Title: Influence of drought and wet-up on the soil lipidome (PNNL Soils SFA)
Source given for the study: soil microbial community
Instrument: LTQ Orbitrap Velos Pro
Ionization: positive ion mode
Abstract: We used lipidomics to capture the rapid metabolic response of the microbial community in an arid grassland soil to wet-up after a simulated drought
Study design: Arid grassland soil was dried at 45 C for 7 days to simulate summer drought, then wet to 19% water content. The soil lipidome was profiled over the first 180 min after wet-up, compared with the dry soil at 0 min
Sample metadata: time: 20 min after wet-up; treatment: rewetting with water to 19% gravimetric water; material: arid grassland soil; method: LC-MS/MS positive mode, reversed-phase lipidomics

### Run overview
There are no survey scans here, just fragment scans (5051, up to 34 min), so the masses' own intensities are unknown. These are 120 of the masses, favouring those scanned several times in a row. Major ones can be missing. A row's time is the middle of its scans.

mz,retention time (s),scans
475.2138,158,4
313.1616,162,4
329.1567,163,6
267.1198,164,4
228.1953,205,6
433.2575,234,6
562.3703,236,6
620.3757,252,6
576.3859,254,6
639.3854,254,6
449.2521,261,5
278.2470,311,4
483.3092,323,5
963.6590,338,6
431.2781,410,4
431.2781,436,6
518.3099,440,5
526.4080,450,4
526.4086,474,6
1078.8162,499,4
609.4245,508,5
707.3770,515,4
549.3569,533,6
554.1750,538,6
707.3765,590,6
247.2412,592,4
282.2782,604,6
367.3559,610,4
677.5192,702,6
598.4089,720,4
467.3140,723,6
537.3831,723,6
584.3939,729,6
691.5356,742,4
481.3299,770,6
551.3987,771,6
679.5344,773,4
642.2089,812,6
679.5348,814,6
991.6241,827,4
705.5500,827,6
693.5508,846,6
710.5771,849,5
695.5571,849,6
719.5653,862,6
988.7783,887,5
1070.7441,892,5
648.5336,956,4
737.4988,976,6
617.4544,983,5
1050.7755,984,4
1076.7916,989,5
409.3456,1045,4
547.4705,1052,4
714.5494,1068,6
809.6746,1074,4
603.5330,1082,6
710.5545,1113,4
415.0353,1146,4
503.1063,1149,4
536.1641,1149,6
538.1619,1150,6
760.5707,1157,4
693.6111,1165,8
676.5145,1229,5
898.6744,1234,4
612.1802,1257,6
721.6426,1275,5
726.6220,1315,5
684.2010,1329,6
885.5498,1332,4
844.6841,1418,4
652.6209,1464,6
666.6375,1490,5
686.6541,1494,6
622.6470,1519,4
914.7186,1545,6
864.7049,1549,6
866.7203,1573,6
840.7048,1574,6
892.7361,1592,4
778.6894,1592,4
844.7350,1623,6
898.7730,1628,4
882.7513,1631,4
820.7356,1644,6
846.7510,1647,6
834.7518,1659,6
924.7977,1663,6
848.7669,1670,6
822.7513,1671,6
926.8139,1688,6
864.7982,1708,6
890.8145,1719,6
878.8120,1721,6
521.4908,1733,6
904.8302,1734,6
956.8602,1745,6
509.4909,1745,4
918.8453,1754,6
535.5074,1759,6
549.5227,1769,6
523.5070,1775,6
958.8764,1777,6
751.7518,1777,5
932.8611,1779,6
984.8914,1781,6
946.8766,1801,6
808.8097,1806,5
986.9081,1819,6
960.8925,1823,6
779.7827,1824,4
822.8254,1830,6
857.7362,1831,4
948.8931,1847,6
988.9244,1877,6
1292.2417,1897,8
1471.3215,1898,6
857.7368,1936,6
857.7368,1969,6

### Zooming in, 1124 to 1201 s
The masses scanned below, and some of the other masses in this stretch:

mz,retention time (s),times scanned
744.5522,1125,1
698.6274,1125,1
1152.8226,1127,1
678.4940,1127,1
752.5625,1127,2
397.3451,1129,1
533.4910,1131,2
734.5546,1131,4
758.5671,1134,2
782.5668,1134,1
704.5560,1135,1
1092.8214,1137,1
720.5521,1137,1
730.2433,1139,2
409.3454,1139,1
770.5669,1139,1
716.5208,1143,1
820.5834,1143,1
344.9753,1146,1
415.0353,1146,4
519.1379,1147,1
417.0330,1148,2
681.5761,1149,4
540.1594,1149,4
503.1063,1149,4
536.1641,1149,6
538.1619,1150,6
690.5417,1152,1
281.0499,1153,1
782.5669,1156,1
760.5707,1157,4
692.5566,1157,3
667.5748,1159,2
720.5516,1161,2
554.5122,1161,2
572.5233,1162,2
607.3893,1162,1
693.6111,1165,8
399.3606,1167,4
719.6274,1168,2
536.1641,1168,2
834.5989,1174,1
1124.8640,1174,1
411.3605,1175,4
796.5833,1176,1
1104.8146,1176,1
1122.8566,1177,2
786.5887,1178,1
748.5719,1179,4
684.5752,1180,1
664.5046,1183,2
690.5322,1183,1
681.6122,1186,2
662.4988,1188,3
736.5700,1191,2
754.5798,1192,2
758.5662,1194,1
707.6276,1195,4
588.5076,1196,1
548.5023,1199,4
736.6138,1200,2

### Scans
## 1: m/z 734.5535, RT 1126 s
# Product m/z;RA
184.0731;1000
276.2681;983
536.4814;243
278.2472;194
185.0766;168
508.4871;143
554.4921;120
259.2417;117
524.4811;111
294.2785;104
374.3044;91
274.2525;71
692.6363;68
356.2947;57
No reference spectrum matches. Ranked ion formulas (unconfirmed): C43H76NO8+, score 0.88. If right, neutral C43H75NO8, [M+H]+. Under C43H76NO8+: assigned ions: 554.4921 C37H64NO2+, 536.4814 C37H62NO+, 524.4811 C36H62NO+, 508.4871 C36H62N+, 374.3044 C24H40NO2+, 356.2947 C24H38NO+, 294.2785 C19H36NO+, 278.2472 C18H32NO+, 276.2681 C19H34N+, 274.2525 C19H32N+, 259.2417 C19H31+. Neutral losses: C6H12O6 to 554.4921.

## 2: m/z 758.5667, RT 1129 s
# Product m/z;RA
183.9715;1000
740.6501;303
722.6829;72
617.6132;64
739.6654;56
The ion is C42H81NO8P+. A better scan would help confirm this. Much of the strong signal is not assigned to this ion.

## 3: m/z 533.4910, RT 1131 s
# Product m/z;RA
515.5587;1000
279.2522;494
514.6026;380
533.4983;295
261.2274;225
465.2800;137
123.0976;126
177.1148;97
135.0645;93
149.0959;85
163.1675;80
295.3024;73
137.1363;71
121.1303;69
Tentative composition C35H65O3+. A better scan would help confirm this. Much of the strong signal is not assigned to this ion.

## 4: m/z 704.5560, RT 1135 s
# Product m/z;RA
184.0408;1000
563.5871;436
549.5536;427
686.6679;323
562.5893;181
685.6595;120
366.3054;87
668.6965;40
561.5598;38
Tentative composition C39H79NO7P+. A better scan would help confirm this.

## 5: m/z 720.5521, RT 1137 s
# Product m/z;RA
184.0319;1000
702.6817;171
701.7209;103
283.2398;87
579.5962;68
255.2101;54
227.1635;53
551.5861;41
Tentative composition C39H79NO8P+. A better scan would help confirm this.

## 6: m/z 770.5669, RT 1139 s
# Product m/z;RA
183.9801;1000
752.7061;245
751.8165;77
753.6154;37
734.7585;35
Tentative composition C43H81NO8P+.

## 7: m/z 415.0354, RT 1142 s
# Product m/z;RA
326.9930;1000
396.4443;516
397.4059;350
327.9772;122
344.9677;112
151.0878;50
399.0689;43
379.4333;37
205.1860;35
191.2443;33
Reads as inorganic or metal-containing ion. A better scan would help confirm this.

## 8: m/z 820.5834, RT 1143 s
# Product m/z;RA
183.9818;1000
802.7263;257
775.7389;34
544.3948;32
Tentative composition C47H83NO8P+. A better scan would help confirm this. Much of the strong signal is not assigned to this ion.

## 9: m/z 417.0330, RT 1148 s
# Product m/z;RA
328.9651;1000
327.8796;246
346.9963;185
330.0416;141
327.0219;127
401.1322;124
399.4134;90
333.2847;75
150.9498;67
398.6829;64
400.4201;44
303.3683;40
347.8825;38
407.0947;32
Reads as inorganic or metal-containing ion. A better scan would help confirm this.

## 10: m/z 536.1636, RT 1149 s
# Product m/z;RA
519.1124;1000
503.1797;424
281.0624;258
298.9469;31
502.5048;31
Reads as siloxane background ion. A better scan would help confirm this.

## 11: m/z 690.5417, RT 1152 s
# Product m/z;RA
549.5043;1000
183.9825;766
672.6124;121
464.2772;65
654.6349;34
Reads as inorganic or metal-containing ion.

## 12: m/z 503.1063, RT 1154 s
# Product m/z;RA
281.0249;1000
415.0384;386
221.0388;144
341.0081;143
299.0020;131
Reads as siloxane background ion. A better scan would help confirm this.

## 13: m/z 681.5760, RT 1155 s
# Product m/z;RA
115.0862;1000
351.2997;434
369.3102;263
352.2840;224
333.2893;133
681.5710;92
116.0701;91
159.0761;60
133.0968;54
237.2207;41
[M+H]+ of C40H76N2O6; a weak lead is CCCCCCCCCCCCCC(CC(=O)NC(CCCN)C(=O)O)OC(=O)CC(O)CCCCCCCC1CC1CCCCCC or something close to it. Class: Carboxylic acids and derivatives.
Fragment ions:
  115.0862 C5H11N2O+
  116.0701 C5H10NO2+
  133.0968 C5H13N2O2+
  159.0761 C6H11N2O3+
  237.2207 C16H29O+
  333.2893 C21H37N2O+
  351.2997 C21H39N2O2+
  352.2840 C21H38NO3+
  369.3102 C21H41N2O3+
  681.5710 C40H77N2O6+ precursor

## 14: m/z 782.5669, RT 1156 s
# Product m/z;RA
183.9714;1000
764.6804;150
Tentative composition C44H81NO8P+. A better scan would help confirm this. Much of the strong signal is not assigned to this ion.

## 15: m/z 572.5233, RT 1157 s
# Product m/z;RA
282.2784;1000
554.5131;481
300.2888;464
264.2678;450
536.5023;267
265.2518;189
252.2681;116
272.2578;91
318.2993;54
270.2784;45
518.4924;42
A weak lead: Cer 34:0;O4, C34H69NO5, [M+H]+.
Fragment ions:
  252.2681 C17H34N+
  264.2678 C18H34N+
  265.2518 C18H33O+
  270.2784 C17H36NO+
  272.2578 C16H34NO2+
  282.2784 C18H36NO+
  300.2888 C18H38NO2+
  318.2993 C18H40NO3+
  518.4924 C34H64NO2+ (loss of 3 H2O)
  536.5023 C34H66NO3+ (loss of 2 H2O)
  554.5131 C34H68NO4+ (loss of H2O)

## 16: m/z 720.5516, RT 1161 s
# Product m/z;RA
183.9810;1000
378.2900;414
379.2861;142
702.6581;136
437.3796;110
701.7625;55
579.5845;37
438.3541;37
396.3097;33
The ion is C39H79NO8P+. A better scan would help confirm this.

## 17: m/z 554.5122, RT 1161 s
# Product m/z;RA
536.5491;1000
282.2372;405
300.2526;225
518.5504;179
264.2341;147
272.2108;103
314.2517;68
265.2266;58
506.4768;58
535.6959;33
Elutes with scan 15, and the two masses fit one molecule, C34H69NO5, as [M+H]+ there and [M+H-H2O]+ here. That would make the ion C34H68NO4+.

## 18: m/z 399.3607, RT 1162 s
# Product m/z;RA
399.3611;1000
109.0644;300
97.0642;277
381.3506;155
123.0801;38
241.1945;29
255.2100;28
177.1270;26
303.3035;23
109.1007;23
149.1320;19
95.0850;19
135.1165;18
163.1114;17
[M+H]+ of C28H46O; best candidate, uncertain: campest-4-en-3-one, CC(C)C(C)CCC(C)C1CCC2C3CCC4=CC(=O)CCC4(C)C3CCC12C. Class: Steroids and steroid derivatives.
Fragment ions:
  95.0850 C7H11+
  97.0642 C6H9O+
  109.0644 C7H9O+
  109.1007 C8H13+
  123.0801 C8H11O+
  135.1165 C10H15+
  149.1320 C11H17+
  163.1114 C11H15O+
  177.1270 C12H17O+
  241.1945 C18H25+ (loss of C10H22O)
  255.2100 C19H27+ (loss of C9H20O)
  303.3035 C22H39+ (loss of C6H8O)
  381.3506 C28H45+ (loss of H2O)
  399.3611 C28H47O+ precursor
Ranked candidates for C28H46O [M+H]+:
  campest-4-en-3-one, CC(C)C(C)CCC(C)C1CCC2C3CCC4=CC(=O)CCC4(C)C3CCC12C, p=0.67
  CCC(C)CCCC(C)C1CCC2C3CCC4=CC(=O)CCC4(C)C3CCC12C, p=0.03
  other, p=0.30

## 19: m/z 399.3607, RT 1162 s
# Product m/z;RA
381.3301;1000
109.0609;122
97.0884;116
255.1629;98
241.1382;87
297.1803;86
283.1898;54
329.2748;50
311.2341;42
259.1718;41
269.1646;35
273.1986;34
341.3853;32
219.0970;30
The ion is C28H47O+. A better scan would help confirm this. Much of the strong signal is not assigned to this ion.

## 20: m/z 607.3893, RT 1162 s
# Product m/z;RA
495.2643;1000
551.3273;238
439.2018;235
C38H56O4P+; most likely C38H55O4P as [M+H]+. No structure assigned. Class: Organic phosphoric acids and derivatives.
Fragment ions:
  439.2018 C26H32O4P+ (loss of C12H24)
  495.2643 C30H40O4P+ (loss of C8H16)
  551.3273 C34H48O4P+ (loss of C4H8)
Ranked candidates for C38H55O4P [M+H]+:
  CC(C)(C)c1ccc(OP(=O)(Oc2ccc(C(C)(C)C)cc2C(C)(C)C)Oc2ccc(C(C)(C)C)cc2C(C)(C)C)cc1 (in silico), p=0.16
  (2-tert-butylphenyl) bis(2,4-ditert-butylphenyl) phosphate, CC(C)(C)c1ccc(OP(=O)(Oc2ccccc2C(C)(C)C)Oc2ccc(C(C)(C)C)cc2C(C)(C)C)c(C(C)(C)C)c1, p=0.04
  other, p=0.80

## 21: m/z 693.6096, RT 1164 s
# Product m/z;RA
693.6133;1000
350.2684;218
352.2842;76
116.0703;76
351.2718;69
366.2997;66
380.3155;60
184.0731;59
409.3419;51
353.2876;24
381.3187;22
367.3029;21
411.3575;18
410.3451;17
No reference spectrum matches. Ranked ion formulas (unconfirmed): C42H81N2O5+, score 0.12. Low-mass fragments fit 116.0703 C5H10NO2+.

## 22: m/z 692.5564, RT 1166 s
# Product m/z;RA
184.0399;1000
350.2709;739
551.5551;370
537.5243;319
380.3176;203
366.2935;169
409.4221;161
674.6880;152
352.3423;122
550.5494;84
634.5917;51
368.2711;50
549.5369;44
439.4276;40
Tentative composition C38H79NO7P+. A better scan would help confirm this.
Fragment ions:
  537.5243 C35H69O3+ (loss of C3H10NO4P)

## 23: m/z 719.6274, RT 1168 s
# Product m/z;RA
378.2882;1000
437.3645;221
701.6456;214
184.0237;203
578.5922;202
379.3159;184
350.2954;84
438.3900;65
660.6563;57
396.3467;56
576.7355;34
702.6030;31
Tentative composition C44H83N2O5+.

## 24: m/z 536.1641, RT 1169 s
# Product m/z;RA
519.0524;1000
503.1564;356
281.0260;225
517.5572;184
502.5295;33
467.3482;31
Reads as siloxane background ion. A better scan would help confirm this.

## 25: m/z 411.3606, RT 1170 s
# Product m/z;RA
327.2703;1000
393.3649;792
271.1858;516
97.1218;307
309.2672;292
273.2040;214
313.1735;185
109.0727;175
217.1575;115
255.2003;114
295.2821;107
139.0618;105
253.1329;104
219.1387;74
The ion is C29H47O+. A better scan would help confirm this. Much of the strong signal is not assigned to this ion.

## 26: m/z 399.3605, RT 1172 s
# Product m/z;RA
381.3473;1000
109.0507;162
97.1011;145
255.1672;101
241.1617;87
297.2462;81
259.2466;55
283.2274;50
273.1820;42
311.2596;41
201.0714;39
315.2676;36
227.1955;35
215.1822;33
Tentative composition C28H47O+.

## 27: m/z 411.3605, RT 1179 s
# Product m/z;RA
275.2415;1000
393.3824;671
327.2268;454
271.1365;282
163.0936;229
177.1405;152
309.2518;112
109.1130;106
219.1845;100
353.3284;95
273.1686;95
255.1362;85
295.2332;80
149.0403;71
Tentative composition C29H47O+. A better scan would help confirm this. Much of the strong signal is not assigned to this ion.

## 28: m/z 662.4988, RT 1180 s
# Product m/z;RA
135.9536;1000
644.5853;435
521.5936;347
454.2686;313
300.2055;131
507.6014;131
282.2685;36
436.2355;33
Reads as inorganic or metal-containing ion.

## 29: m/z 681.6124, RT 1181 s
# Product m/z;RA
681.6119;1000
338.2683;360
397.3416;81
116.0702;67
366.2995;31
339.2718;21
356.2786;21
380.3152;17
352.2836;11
Tentative composition C41H81N2O5+.
Fragment ions:
  116.0702 C5H10NO2+
  338.2683 C20H36NO3+
  356.2786 C20H38NO4+
  366.2995 C22H40NO3+
  380.3152 C23H42NO3+
  397.3416 C23H45N2O3+
  681.6119 C41H81N2O5+ precursor
Ranked candidates for C41H80N2O5 [M+H]+:
  CCCCCCCCCCCCCCCCCC(=O)OC(CCCCCCCCC)CCCCCCCC(=O)NC(CCCN)C(=O)O, p=0.24
  CCCCCCCCCCCCCCCCCC(=O)OC(CCCCCCCCCCCCCCC)CC(=O)NC(CCCN)C(=O)O, p=0.11
  5-amino-2-(9-hexadecanoyloxyicosanoylamino)pentanoic acid, CCCCCCCCCCCCCCCC(=O)OC(CCCCCCCCCCC)CCCCCCCC(=O)NC(CCCN)C(=O)O, p=0.06
  other, p=0.59

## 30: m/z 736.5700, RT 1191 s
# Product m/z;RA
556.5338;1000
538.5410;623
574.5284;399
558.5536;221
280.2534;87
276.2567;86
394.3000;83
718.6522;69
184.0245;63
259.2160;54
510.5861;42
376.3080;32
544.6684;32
The ion is C43H78NO8+. A better scan would help confirm this.

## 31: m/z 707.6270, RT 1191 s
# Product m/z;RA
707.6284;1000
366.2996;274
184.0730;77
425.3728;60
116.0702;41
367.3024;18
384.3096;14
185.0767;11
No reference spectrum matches. Ranked ion formulas (unconfirmed): C43H83N2O5+, score 0.74. Under C43H83N2O5+: fragment formulas: 425.3728 C25H49N2O3+, 384.3096 C22H42NO4+, 366.2996 C22H40NO3+, 116.0702 C5H10NO2+.

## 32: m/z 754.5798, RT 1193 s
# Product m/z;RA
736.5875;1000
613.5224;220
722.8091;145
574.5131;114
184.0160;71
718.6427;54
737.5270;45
Tentative composition C43H80NO9+. Another ion of the same compound would help confirm this. Much of the strong signal is not assigned to this ion.

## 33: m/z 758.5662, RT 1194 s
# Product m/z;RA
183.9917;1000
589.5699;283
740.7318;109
Probably PC 34:2, C42H80NO8P, as [M+H]+.
Fragment ions:
  183.9917 C7H5O4P+•

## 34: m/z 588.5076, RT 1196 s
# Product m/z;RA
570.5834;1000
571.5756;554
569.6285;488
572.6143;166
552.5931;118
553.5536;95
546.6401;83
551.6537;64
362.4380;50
Reads as inorganic or metal-containing ion.

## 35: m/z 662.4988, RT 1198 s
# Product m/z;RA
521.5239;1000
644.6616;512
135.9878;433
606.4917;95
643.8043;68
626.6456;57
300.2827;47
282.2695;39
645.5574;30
Reads as inorganic or metal-containing ion. A better scan would help confirm this.

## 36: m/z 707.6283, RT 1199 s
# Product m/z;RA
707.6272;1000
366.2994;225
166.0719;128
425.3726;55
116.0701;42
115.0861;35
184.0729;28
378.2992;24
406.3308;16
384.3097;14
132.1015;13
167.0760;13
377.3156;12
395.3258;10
Tentative composition C43H83N2O5+.
Fragment ions:
  115.0861 C5H11N2O+
  116.0701 C5H10NO2+
  132.1015 C6H14NO2+
  366.2994 C22H40NO3+
  377.3156 C23H41N2O2+
  378.2992 C23H40NO3+
  384.3097 C22H42NO4+
  395.3258 C23H43N2O3+
  406.3308 C25H44NO3+
  425.3726 C25H49N2O3+
  707.6272 C43H83N2O5+ precursor
Ranked candidates for C43H82N2O5 [M+H]+:
  CCCCCCCCC=CCCCCCCCC(=O)OC(CCCCCCCCCCC)CCCCCCCC(=O)NC(CCCN)C(=O)O, p=0.41
  CCCCCCCCC=CC(CCCCCCC(=O)NC(CCCN)C(=O)O)OC(=O)CCCCCCCCCCCCCCCCCCC, p=0.05
  other, p=0.54

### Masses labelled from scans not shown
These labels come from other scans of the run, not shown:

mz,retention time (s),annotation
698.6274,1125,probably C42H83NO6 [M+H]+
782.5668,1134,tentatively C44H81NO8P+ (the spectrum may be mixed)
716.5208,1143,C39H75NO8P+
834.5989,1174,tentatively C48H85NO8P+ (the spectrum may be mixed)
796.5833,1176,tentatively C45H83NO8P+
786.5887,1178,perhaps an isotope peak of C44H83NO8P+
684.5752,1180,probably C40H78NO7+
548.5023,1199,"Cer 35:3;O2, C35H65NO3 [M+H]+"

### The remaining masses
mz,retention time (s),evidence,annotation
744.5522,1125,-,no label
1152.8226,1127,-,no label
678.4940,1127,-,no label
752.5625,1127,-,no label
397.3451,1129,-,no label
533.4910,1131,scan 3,tentatively C35H65O3+ (the spectrum may be mixed)
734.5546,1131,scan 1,no label
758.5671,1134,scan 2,probably C42H81NO8P+ (the spectrum may be mixed)
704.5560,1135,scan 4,tentatively C39H79NO7P+
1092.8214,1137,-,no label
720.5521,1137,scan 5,tentatively C39H79NO8P+
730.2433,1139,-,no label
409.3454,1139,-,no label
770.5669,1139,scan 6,tentatively C43H81NO8P+
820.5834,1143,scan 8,tentatively C47H83NO8P+ (the spectrum may be mixed)
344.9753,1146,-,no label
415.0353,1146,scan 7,probably an inorganic or metal-containing ion
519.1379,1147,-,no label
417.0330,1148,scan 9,probably an inorganic or metal-containing ion
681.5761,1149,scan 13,"tentatively CCCCCCCCCCCCCC(CC(=O)NC(CCCN)C(=O)O)OC(=O)CC(O)CCCCCCCC1CC1CCCCCC or an isomer, C40H76N2O6 [M+H]+"
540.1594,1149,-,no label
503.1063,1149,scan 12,probably a siloxane background ion
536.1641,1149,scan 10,probably a siloxane background ion
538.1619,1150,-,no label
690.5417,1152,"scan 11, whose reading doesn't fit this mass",no label
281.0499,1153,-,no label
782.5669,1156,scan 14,tentatively C44H81NO8P+ (the spectrum may be mixed)
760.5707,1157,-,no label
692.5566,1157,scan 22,tentatively C38H79NO7P+
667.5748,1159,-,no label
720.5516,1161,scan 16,probably C39H79NO8P+
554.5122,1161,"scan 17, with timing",probably [M+H-H2O]+ of the molecule that gives 572.5233 (tentatively Cer 34:0;O4)
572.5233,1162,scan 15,"tentatively Cer 34:0;O4, C34H69NO5 [M+H]+"
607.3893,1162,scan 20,probably C38H55O4P [M+H]+
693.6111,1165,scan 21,no label
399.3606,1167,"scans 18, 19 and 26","tentatively campest-4-en-3-one, C28H46O [M+H]+"
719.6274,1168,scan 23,tentatively C44H83N2O5+
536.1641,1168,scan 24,probably a siloxane background ion
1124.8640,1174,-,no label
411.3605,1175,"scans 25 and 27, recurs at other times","probably C29H47O+ (the spectrum may be mixed) (perhaps background, or a peak's tail)"
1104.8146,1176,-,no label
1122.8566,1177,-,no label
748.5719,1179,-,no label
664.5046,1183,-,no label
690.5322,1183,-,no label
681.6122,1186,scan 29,tentatively C41H81N2O5+
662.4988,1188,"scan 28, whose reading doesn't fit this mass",no label
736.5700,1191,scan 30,probably C43H78NO8+
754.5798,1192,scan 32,tentatively C43H80NO9+ (the spectrum may be mixed)
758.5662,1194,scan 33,"likely PC 34:2, C42H80NO8P [M+H]+"
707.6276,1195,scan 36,tentatively C43H83N2O5+
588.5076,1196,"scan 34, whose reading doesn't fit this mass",no label
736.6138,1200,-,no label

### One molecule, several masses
- At 1162 s, 2 masses probably come from one molecule, tentatively Cer 34:0;O4 (C34H69NO5): 572.5233 [M+H]+ and 554.5122 [M+H-H2O]+.